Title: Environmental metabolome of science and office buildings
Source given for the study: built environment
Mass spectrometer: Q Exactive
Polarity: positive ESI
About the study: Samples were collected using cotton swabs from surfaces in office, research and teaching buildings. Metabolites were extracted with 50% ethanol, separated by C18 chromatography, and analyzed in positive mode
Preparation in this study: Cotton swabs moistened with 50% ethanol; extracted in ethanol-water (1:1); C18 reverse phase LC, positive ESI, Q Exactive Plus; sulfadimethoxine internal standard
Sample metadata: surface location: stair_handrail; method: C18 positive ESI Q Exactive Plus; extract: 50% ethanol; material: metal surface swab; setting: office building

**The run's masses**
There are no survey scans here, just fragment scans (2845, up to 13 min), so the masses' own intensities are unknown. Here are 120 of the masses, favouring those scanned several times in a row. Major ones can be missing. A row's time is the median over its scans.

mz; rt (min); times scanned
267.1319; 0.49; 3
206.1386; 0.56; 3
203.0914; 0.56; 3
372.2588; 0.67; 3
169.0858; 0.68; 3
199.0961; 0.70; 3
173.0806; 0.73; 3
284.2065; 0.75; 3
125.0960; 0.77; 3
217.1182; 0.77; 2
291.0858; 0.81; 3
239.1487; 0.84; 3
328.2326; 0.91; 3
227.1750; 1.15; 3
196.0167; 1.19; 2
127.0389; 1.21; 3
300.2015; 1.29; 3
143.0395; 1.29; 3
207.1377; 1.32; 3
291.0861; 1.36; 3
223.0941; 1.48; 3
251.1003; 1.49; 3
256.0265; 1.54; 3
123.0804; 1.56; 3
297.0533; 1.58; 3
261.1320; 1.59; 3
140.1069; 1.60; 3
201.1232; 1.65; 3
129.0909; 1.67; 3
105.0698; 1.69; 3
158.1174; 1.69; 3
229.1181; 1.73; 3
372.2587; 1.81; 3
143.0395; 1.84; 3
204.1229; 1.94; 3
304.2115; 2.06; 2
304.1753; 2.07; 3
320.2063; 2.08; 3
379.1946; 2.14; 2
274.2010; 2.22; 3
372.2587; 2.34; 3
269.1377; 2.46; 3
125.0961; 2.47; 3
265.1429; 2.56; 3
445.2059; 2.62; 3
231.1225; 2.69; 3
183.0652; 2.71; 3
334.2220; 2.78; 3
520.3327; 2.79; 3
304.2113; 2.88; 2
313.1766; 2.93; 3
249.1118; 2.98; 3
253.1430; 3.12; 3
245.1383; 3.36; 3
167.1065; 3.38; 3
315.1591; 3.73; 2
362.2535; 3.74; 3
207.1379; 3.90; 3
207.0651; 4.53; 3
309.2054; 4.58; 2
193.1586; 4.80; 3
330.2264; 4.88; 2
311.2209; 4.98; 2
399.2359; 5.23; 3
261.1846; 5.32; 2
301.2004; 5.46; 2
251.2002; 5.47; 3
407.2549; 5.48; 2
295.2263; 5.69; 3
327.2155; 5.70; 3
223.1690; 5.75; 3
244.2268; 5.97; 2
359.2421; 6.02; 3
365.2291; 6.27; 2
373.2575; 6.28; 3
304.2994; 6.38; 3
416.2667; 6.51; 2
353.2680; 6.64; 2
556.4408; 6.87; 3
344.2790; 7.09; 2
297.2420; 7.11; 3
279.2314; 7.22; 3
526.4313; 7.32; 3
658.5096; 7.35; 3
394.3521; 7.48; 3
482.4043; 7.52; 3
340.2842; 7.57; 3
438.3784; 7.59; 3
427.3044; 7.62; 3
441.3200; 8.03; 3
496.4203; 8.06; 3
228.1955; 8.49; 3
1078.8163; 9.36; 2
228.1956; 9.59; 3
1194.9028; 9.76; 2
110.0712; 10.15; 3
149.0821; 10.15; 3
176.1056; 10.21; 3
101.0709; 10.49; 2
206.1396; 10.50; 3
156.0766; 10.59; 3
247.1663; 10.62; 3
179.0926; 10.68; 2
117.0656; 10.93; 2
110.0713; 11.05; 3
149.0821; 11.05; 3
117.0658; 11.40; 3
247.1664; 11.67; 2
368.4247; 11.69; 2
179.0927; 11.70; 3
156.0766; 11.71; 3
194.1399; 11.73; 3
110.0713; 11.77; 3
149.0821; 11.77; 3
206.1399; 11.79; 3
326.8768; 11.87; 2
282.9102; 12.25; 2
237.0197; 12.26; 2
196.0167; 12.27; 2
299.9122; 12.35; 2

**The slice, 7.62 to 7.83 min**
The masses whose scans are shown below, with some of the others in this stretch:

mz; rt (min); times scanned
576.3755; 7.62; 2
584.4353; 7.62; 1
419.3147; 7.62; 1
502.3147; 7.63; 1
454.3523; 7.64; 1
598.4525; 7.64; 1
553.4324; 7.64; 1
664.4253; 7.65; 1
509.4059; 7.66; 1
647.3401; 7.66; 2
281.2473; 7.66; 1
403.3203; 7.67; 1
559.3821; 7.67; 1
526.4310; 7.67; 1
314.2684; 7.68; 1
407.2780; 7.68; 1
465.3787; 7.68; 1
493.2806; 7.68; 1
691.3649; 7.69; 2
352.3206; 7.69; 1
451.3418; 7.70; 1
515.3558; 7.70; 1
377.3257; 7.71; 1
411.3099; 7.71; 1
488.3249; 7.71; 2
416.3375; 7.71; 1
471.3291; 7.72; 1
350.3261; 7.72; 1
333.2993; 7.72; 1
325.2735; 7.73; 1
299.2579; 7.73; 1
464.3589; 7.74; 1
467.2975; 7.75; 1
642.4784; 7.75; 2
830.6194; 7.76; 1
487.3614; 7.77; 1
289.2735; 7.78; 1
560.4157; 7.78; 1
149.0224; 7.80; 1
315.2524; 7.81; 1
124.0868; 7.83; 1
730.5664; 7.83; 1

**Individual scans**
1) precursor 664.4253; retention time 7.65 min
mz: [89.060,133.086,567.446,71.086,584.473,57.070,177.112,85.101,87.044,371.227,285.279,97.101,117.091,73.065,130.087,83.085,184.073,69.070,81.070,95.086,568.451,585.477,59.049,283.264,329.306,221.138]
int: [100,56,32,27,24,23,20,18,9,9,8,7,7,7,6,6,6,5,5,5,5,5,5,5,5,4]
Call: Fragments with one fitting formula: 133.086 C6H13O3+, 130.087 C6H12NO2+, 117.091 C6H13O2+, 97.101 C7H13+, 95.086 C7H11+, 89.060 C4H9O2+, 87.044 C4H7O2+, 85.101 C6H13+, 83.085 C6H11+, 81.070 C6H9+, 73.065 C4H9O+, 71.086 C5H11+, 69.070 C5H9+, 57.070 C4H9+. Commonly read as 133.086 (polyethylene glycol unit), 89.060 (polyethylene glycol unit), though other structures fit.

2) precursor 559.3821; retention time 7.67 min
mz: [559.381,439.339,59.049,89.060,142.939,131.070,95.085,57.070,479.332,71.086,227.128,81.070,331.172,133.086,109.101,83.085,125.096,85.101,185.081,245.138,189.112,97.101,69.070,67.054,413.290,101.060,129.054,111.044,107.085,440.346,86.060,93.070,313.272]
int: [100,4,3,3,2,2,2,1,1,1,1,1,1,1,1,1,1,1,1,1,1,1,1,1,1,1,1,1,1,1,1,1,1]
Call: Fragments with one fitting formula: 133.086 C6H13O3+, 131.070 C6H11O3+, 129.054 C6H9O3+, 125.096 C8H13O+, 111.044 C6H7O2+, 109.101 C8H13+, 107.085 C8H11+, 101.060 C5H9O2+, 97.101 C7H13+, 95.085 C7H11+, 93.070 C7H9+, 89.060 C4H9O2+, 86.060 C4H8NO+, 85.101 C6H13+, 83.085 C6H11+, 81.070 C6H9+, 71.086 C5H11+, 69.070 C5H9+, 67.054 C5H7+, 59.049 C3H7O+, 57.070 C4H9+. Commonly read as 133.086 (polyethylene glycol unit), 89.060 (polyethylene glycol unit), though other structures fit.

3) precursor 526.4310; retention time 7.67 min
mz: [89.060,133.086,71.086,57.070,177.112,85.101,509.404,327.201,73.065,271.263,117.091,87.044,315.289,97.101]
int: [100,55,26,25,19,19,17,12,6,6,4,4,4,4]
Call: [M+NH4]+ of C27H56O8; a weak lead is CCCCCCCCCCCCCOCCOCCOCCOCCOCCOCCOCCO or something close to it. Class: Organooxygen compounds.
Annotated peaks:
57.070 C4H9+
71.086 C5H11+
73.065 C4H9O+
85.101 C6H13+
87.044 C4H7O2+
97.101 C7H13+
117.091 C6H13O2+
271.263 C17H35O2+
327.201 C14H31O8+ loss of C13H29N
509.404 C27H57O8+ loss of NH3

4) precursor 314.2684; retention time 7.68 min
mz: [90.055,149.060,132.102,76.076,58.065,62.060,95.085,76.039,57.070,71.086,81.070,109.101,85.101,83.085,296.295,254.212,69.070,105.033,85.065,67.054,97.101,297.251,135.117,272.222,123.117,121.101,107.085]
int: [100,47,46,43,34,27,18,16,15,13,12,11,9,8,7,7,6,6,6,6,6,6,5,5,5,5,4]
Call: [M+H]+ of C18H35NO3; a weak lead is 2-(pentadecanoylamino)propanoic acid, CCCCCCCCCCCCCCC(=O)NC(C)C(=O)O or something close to it. Class: Carboxylic acids and derivatives.
Annotated peaks:
57.070 C4H9+
58.065 C3H8N+
62.060 C2H8NO+
67.054 C5H7+
69.070 C5H9+
71.086 C5H11+
76.039 C2H6NO2+
76.076 C3H10NO+
81.070 C6H9+
83.085 C6H11+
85.065 C5H9O+
85.101 C6H13+
90.055 C3H8NO2+
95.085 C7H11+
97.101 C7H13+
105.033 C7H5O+
107.085 C8H11+
109.101 C8H13+
121.101 C9H13+
123.117 C9H15+ loss of C9H21NO3
132.102 C6H14NO2+ loss of C12H22O
135.117 C10H15+
254.212 C15H28NO2+ loss of C3H8O
272.222 C15H30NO3+ loss of C3H6

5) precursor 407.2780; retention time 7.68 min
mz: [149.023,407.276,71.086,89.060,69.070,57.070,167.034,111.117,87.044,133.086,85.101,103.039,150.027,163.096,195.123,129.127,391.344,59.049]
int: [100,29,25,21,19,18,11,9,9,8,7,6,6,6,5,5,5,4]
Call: Ion C24H39O5+, likely [M+H]+ of C24H38O5; structure open. Class: Benzene and substituted derivatives.
Annotated peaks:
57.070 C4H9+
59.049 C3H7O+
69.070 C5H9+
71.086 C5H11+
85.101 C6H13+
87.044 C4H7O2+
103.039 C4H7O3+
111.117 C8H15+
129.127 C8H17O+
149.023 C8H5O3+
163.096 C7H15O4+
167.034 C8H7O4+
195.123 C8H19O5+
407.276 precursor

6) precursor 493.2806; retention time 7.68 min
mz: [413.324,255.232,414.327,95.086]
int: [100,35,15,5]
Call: Ion C22H46NaO8S+, likely [M+Na]+ of C22H46O8S; structure open.
Annotated peaks:
95.086 C7H11+
255.232 C16H31O2+
413.324 C22H46NaO5+ loss of SO3
Candidates for C22H46O8S [M+Na]+, with the chance of each:
CCCCCCCCCCCCCCOCCOCCOCCOCCOS(=O)(=O)O 0.41
not listed 0.59

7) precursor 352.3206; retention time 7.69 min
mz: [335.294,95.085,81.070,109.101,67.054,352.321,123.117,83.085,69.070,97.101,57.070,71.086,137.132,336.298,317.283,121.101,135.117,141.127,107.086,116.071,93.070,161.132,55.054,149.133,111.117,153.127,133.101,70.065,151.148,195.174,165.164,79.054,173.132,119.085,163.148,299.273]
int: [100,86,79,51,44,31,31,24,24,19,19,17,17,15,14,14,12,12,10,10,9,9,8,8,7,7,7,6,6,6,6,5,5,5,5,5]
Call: A weak lead: FA 22:3, C22H38O2, [M+NH4]+.
Annotated peaks:
55.054 C4H7+
57.070 C4H9+
67.054 C5H7+
69.070 C5H9+
71.086 C5H11+
79.054 C6H7+
81.070 C6H9+
83.085 C6H11+
93.070 C7H9+
95.085 C7H11+
97.101 C7H13+
107.086 C8H11+
109.101 C8H13+
111.117 C8H15+
119.085 C9H11+
121.101 C9H13+
123.117 C9H15+
133.101 C10H13+
135.117 C10H15+
137.132 C10H17+
141.127 C9H17O+
149.133 C11H17+
151.148 C11H19+
153.127 C10H17O+ loss of C12H25NO
161.132 C12H17+
163.148 C12H19+ loss of C10H23NO2
165.164 C12H21+ loss of C10H21NO2
173.132 C13H17+
195.174 C13H23O+ loss of C9H19NO
299.273 C22H35+ loss of 2 H2O + NH3
317.283 C22H37O+ loss of H2O + NH3
335.294 C22H39O2+ loss of NH3
352.321 precursor

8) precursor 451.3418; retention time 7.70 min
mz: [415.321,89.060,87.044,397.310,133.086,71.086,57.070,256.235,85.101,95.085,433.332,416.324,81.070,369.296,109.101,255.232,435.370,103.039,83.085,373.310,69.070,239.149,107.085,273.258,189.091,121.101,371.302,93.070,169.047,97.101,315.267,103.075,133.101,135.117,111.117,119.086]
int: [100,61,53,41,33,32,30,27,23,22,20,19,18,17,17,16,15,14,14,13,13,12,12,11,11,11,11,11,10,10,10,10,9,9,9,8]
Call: Ion C27H47O5+, likely [M+H]+ of C27H46O5; structure open.
Annotated peaks:
57.070 C4H9+
69.070 C5H9+
71.086 C5H11+
81.070 C6H9+
83.085 C6H11+
85.101 C6H13+
87.044 C4H7O2+
93.070 C7H9+
95.085 C7H11+
97.101 C7H13+
103.039 C4H7O3+
103.075 C5H11O2+
107.085 C8H11+
109.101 C8H13+
111.117 C8H15+
119.086 C9H11+
121.101 C9H13+
133.101 C10H13+
135.117 C10H15+
189.091 C12H13O2+
255.232 C16H31O2+ loss of C11H16O3
273.258 C20H33+ loss of C7H14O5
315.267 C22H35O+ loss of C5H12O4
373.310 C25H41O2+ loss of C2H6O3
397.310 C27H41O2+ loss of 3 H2O
415.321 C27H43O3+ loss of 2 H2O
433.332 C27H45O4+ loss of H2O

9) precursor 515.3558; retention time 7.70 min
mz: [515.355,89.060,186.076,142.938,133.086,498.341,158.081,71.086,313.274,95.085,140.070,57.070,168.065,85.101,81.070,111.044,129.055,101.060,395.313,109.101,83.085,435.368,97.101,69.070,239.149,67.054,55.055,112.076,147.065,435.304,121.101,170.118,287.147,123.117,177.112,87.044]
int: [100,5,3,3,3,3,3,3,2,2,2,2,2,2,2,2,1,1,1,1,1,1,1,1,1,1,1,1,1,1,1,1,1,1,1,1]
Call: [M+Na]+ of C26H52O8; a weak lead is CCCCCCCCCCCCCC(=O)OCCOCCOCCOCCOCCOCCO or something close to it. This ion alone may not settle the call.
Annotated peaks:
55.055 C4H7+
57.070 C4H9+
67.054 C5H7+
69.070 C5H9+
71.086 C5H11+
81.070 C6H9+
83.085 C6H11+
85.101 C6H13+
87.044 C4H7O2+
89.060 C4H9O2+
95.085 C7H11+
97.101 C7H13+
101.060 C5H9O2+
109.101 C8H13+
111.044 C6H7O2+
121.101 C9H13+
123.117 C9H15+
129.055 C6H9O3+
133.086 C6H13O3+
147.065 C6H11O4+
177.112 C8H17O4+
239.149 C10H23O6+
313.274 C19H37O3+
395.313 C22H44NaO4+ loss of C4H8O4
435.368 C24H51O6+ loss of C2HNaO2
515.355 precursor

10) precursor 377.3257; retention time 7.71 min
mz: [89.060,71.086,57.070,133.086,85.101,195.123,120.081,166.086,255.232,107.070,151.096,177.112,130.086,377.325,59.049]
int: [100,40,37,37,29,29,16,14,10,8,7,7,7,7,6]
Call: Formula candidates: C21H45O5+, score 0.61. The first would be C21H44O5 as [M+H]+. Under C21H45O5+: assigned product ions: 195.123 C8H19O5+, 151.096 C6H15O4+, 107.070 C4H11O3+, 85.101 C6H13+, 71.086 C5H11+, 59.049 C3H7O+, 57.070 C4H9+.

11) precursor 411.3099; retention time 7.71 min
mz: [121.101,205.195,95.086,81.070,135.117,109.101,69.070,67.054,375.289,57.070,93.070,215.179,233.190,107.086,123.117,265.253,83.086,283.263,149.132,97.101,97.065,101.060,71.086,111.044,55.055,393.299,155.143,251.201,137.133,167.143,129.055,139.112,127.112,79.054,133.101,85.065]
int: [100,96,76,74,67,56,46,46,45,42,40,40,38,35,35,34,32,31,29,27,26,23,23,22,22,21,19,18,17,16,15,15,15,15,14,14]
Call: Composition C24H43O5+; not identified further.
Annotated peaks:
55.055 C4H7+
57.070 C4H9+
67.054 C5H7+
69.070 C5H9+
71.086 C5H11+
79.054 C6H7+
81.070 C6H9+
83.086 C6H11+
85.065 C5H9O+
93.070 C7H9+
95.086 C7H11+
97.065 C6H9O+
97.101 C7H13+
101.060 C5H9O2+
107.086 C8H11+
109.101 C8H13+
111.044 C6H7O2+
121.101 C9H13+
123.117 C9H15+
127.112 C8H15O+
129.055 C6H9O3+
133.101 C10H13+
135.117 C10H15+
137.133 C10H17+
139.112 C9H15O+
149.132 C11H17+
155.143 C10H19O+
167.143 C11H19O+
205.195 C15H25+
215.179 C16H23+
233.190 C16H25O+ loss of C8H18O4
251.201 C16H27O2+ loss of C8H16O3
265.253 C18H33O+ loss of C6H10O4
283.263 C18H35O2+ loss of C6H8O3
375.289 C24H39O3+ loss of 2 H2O
393.299 C24H41O4+ loss of H2O

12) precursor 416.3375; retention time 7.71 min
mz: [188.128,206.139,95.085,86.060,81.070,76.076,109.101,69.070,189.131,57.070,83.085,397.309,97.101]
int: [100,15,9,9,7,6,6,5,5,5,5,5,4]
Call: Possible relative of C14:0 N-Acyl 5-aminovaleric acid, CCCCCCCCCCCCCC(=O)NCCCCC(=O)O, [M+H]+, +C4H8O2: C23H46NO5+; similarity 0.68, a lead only. Formula candidates: C23H46NO5+, score 0.53. Under C23H46NO5+: fragment formulas: 206.139 C9H20NO4+, 188.128 C9H18NO3+, 109.101 C8H13+, 97.101 C7H13+, 95.085 C7H11+, 86.060 C4H8NO+, 83.085 C6H11+, 81.070 C6H9+, 76.076 C3H10NO+, 69.070 C5H9+, 57.070 C4H9+.

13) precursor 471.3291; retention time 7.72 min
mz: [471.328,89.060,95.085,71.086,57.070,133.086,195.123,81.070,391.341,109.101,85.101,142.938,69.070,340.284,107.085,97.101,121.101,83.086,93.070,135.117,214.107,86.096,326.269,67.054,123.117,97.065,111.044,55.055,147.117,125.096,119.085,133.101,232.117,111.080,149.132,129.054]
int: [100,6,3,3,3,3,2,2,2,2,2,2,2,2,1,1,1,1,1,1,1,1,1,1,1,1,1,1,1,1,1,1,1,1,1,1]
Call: Fragments with one fitting formula: 149.132 C11H17+, 147.117 C11H15+, 135.117 C10H15+, 133.101 C10H13+, 133.086 C6H13O3+, 129.054 C6H9O3+, 125.096 C8H13O+, 123.117 C9H15+, 121.101 C9H13+, 119.085 C9H11+, 111.080 C7H11O+, 111.044 C6H7O2+, 109.101 C8H13+, 107.085 C8H11+, 97.101 C7H13+, 97.065 C6H9O+, 95.085 C7H11+, 93.070 C7H9+, 89.060 C4H9O2+, 86.096 C5H12N+, 85.101 C6H13+, 83.086 C6H11+, 81.070 C6H9+, 71.086 C5H11+, 69.070 C5H9+, 67.054 C5H7+, 57.070 C4H9+, 55.055 C4H7+. Commonly read as 133.086 (polyethylene glycol unit), 89.060 (polyethylene glycol unit), 86.096 (leucine or isoleucine immonium), though other structures fit.

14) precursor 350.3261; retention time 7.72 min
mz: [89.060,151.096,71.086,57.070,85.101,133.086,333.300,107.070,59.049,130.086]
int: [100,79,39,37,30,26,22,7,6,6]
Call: [M+NH4]+ of C19H40O4; a weak lead is 2-[2-(2-tridecoxyethoxy)ethoxy]ethanol, CCCCCCCCCCCCCOCCOCCOCCO or something close to it. Class: Organooxygen compounds.
Annotated peaks:
57.070 C4H9+
59.049 C3H7O+
71.086 C5H11+
85.101 C6H13+
107.070 C4H11O3+
151.096 C6H15O4+ loss of C13H29N
333.300 C19H41O4+ loss of NH3

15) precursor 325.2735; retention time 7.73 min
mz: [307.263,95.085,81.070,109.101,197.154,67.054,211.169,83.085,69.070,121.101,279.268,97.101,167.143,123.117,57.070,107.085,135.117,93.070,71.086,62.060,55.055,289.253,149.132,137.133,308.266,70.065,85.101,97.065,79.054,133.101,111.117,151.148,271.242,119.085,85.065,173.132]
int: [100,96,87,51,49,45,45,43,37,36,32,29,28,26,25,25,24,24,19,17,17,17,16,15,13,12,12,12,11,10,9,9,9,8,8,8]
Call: Mass differences fit H2O to 307.263, 2 H2O to 289.253, CH2O2 to 279.268. Fragments with one fitting formula: 167.143 C11H19O+, 151.148 C11H19+, 149.132 C11H17+, 137.133 C10H17+, 135.117 C10H15+, 123.117 C9H15+, 121.101 C9H13+, 119.085 C9H11+, 111.117 C8H15+, 109.101 C8H13+, 107.085 C8H11+, 97.101 C7H13+, 97.065 C6H9O+, 95.085 C7H11+, 93.070 C7H9+, 85.101 C6H13+, 85.065 C5H9O+, 83.085 C6H11+, 81.070 C6H9+, 79.054 C6H7+, 71.086 C5H11+, 70.065 C4H8N+, 69.070 C5H9+, 67.054 C5H7+, 62.060 C2H8NO+, 57.070 C4H9+, 55.055 C4H7+.

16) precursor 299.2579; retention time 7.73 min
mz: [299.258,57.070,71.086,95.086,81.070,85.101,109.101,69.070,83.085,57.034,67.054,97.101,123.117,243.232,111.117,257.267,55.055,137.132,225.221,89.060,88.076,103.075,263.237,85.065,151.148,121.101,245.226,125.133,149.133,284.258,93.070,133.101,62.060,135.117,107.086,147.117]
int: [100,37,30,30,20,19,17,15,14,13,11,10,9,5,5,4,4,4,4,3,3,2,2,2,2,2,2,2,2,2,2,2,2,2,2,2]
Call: Composition C18H35O3+; not identified further. Class: Glycerolipids.
Annotated peaks:
55.055 C4H7+
57.034 C3H5O+
57.070 C4H9+
67.054 C5H7+
69.070 C5H9+
71.086 C5H11+
81.070 C6H9+
83.085 C6H11+
85.065 C5H9O+
85.101 C6H13+
93.070 C7H9+
95.086 C7H11+
97.101 C7H13+
103.075 C5H11O2+ loss of C13H24O
107.086 C8H11+
109.101 C8H13+ loss of C10H22O3
111.117 C8H15+ loss of C10H20O3
121.101 C9H13+
123.117 C9H15+ loss of C9H20O3
125.133 C9H17+ loss of C9H18O3
133.101 C10H13+
135.117 C10H15+
137.132 C10H17+ loss of C8H18O3
147.117 C11H15+
149.133 C11H17+
151.148 C11H19+ loss of C7H16O3
225.221 C15H29O+ loss of C3H6O2
243.232 C15H31O2+ loss of C3H4O
245.226 C18H29+ loss of 3 H2O
263.237 C18H31O+ loss of 2 H2O
299.258 precursor

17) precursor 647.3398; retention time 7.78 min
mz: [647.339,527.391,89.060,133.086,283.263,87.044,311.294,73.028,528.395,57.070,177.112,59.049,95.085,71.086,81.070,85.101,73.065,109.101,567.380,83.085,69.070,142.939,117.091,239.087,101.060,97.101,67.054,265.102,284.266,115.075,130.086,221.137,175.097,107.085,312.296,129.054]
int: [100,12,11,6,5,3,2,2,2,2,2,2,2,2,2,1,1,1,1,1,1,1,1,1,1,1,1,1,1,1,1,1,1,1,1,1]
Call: Fragments with one fitting formula: 133.086 C6H13O3+, 130.086 C6H12NO2+, 129.054 C6H9O3+, 117.091 C6H13O2+, 115.075 C6H11O2+, 109.101 C8H13+, 107.085 C8H11+, 101.060 C5H9O2+, 97.101 C7H13+, 95.085 C7H11+, 89.060 C4H9O2+, 87.044 C4H7O2+, 85.101 C6H13+, 83.085 C6H11+, 81.070 C6H9+, 73.065 C4H9O+, 73.028 C3H5O2+, 71.086 C5H11+, 69.070 C5H9+, 67.054 C5H7+, 59.049 C3H7O+, 57.070 C4H9+. Commonly read as 133.086 (polyethylene glycol unit), 89.060 (polyethylene glycol unit), though other structures fit.

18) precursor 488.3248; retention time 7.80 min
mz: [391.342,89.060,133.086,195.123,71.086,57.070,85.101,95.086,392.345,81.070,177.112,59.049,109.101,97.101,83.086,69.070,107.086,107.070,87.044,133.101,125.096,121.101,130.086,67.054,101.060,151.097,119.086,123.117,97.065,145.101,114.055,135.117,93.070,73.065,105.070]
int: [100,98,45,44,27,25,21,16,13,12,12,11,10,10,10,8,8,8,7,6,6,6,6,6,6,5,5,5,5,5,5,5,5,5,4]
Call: Appears at about the same time as scan 6, and together they fit one molecule, C22H46O8S, as [M+Na]+ there and [M+NH4]+ here. [M+NH4]+ of C22H46O8S; a weak lead is CCCCCCCCCCCCCCOCCOCCOCCOCCOS(=O)(=O)O or something close to it.
Annotated peaks:
57.070 C4H9+
59.049 C3H7O+
67.054 C5H7+
69.070 C5H9+
71.086 C5H11+
73.065 C4H9O+
81.070 C6H9+
83.086 C6H11+
85.101 C6H13+
87.044 C4H7O2+
89.060 C4H9O2+
93.070 C7H9+
95.086 C7H11+
97.065 C6H9O+
97.101 C7H13+
101.060 C5H9O2+
105.070 C8H9+
107.070 C4H11O3+
107.086 C8H11+
109.101 C8H13+
119.086 C9H11+
121.101 C9H13+
123.117 C9H15+
125.096 C8H13O+
133.086 C6H13O3+
133.101 C10H13+
135.117 C10H15+
145.101 C11H13+
151.097 C6H15O4+
177.112 C8H17O4+
195.123 C8H19O5+
391.342 C22H47O5+ loss of H3NO3S

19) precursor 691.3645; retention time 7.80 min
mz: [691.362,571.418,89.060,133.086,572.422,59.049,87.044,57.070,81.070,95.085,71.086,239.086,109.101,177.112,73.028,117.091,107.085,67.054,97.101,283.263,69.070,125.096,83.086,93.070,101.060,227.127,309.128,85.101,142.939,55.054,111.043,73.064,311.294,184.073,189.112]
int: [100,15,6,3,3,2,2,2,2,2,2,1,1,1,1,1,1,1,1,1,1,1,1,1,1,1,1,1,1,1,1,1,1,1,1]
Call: Fragments with one fitting formula: 133.086 C6H13O3+, 125.096 C8H13O+, 117.091 C6H13O2+, 109.101 C8H13+, 107.085 C8H11+, 101.060 C5H9O2+, 97.101 C7H13+, 95.085 C7H11+, 93.070 C7H9+, 89.060 C4H9O2+, 87.044 C4H7O2+, 83.086 C6H11+, 81.070 C6H9+, 73.028 C3H5O2+, 71.086 C5H11+, 69.070 C5H9+, 67.054 C5H7+, 59.049 C3H7O+, 57.070 C4H9+. Commonly read as 133.086 (polyethylene glycol unit), 89.060 (polyethylene glycol unit), though other structures fit.

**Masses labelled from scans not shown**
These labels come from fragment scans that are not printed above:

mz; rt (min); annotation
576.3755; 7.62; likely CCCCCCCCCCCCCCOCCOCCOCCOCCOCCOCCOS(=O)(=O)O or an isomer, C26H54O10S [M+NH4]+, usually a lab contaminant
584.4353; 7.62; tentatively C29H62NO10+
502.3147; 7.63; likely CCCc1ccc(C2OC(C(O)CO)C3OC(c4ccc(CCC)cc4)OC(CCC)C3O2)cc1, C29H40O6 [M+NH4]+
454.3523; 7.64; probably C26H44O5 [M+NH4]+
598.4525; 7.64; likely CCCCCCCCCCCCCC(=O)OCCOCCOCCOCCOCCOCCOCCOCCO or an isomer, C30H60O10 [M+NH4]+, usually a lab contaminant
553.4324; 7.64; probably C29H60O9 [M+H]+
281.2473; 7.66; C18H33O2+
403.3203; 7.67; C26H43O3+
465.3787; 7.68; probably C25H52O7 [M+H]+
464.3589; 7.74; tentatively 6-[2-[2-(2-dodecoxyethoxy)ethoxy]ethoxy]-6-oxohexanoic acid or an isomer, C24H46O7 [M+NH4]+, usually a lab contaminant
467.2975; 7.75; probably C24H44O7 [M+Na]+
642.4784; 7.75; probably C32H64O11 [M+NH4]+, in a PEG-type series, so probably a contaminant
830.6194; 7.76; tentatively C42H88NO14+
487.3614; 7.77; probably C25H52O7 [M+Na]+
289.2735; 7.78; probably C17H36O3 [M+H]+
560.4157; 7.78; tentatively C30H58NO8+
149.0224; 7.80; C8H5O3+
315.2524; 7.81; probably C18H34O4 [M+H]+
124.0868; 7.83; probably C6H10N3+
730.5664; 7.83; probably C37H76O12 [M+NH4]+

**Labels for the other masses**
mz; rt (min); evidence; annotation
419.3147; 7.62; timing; probably [M+H-H2O]+ of the molecule that gives 454.3523 (C26H44O5)
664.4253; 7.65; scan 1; unknown
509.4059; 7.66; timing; probably [M+H]+ of the molecule that gives 526.4310 (tentatively CCCCCCCCCCCCCOCCOCCOCCOCCOCCOCCOCCO or an isomer), usually a lab contaminant
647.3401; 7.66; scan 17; unknown
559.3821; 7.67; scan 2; unknown
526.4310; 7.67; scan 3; tentatively CCCCCCCCCCCCCOCCOCCOCCOCCOCCOCCOCCO or an isomer, C27H56O8 [M+NH4]+, usually a lab contaminant
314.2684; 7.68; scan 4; tentatively 2-(pentadecanoylamino)propanoic acid or an isomer, C18H35NO3 [M+H]+
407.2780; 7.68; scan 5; probably C24H38O5 [M+H]+
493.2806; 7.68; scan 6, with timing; probably [M+Na]+ of the molecule that gives 488.3249 (tentatively CCCCCCCCCCCCCCOCCOCCOCCOCCOS(=O)(=O)O or an isomer), usually a lab contaminant
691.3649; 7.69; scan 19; unknown
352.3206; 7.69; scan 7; tentatively FA 22:3, C22H38O2 [M+NH4]+
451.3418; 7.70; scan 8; probably C27H46O5 [M+H]+
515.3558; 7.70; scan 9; tentatively CCCCCCCCCCCCCC(=O)OCCOCCOCCOCCOCCOCCO or an isomer, C26H52O8 [M+Na]+, usually a lab contaminant
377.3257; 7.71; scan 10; unknown
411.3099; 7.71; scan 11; C24H43O5+
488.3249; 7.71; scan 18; tentatively CCCCCCCCCCCCCCOCCOCCOCCOCCOS(=O)(=O)O or an isomer, C22H46O8S [M+NH4]+, usually a lab contaminant
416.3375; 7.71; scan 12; unknown
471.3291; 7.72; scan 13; unknown
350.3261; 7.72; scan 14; tentatively 2-[2-(2-tridecoxyethoxy)ethoxy]ethanol or an isomer, C19H40O4 [M+NH4]+, usually a lab contaminant
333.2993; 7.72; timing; probably [M+H]+ of the molecule that gives 350.3261 (tentatively 2-[2-(2-tridecoxyethoxy)ethoxy]ethanol or an isomer), usually a lab contaminant
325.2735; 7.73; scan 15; unknown
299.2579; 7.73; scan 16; C18H35O3+

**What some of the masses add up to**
- At 7.64 min, 2 masses probably come from one molecule, C26H44O5: 454.3523 [M+NH4]+ and 419.3147 [M+H-H2O]+.
- At 7.67 min, 2 masses probably come from one molecule, tentatively CCCCCCCCCCCCCOCCOCCOCCOCCOCCOCCOCCO or an isomer (C27H56O8), usually a lab contaminant: 526.4310 [M+NH4]+ and 509.4059 [M+H]+.
- At 7.71 min, 2 masses probably come from one molecule, tentatively CCCCCCCCCCCCCCOCCOCCOCCOCCOS(=O)(=O)O or an isomer (C22H46O8S), usually a lab contaminant: 488.3249 [M+NH4]+ and 493.2806 [M+Na]+.
- At 7.72 min, 2 masses probably come from one molecule, tentatively 2-[2-(2-tridecoxyethoxy)ethoxy]ethanol or an isomer (C19H40O4), usually a lab contaminant: 350.3261 [M+NH4]+ and 333.2993 [M+H]+.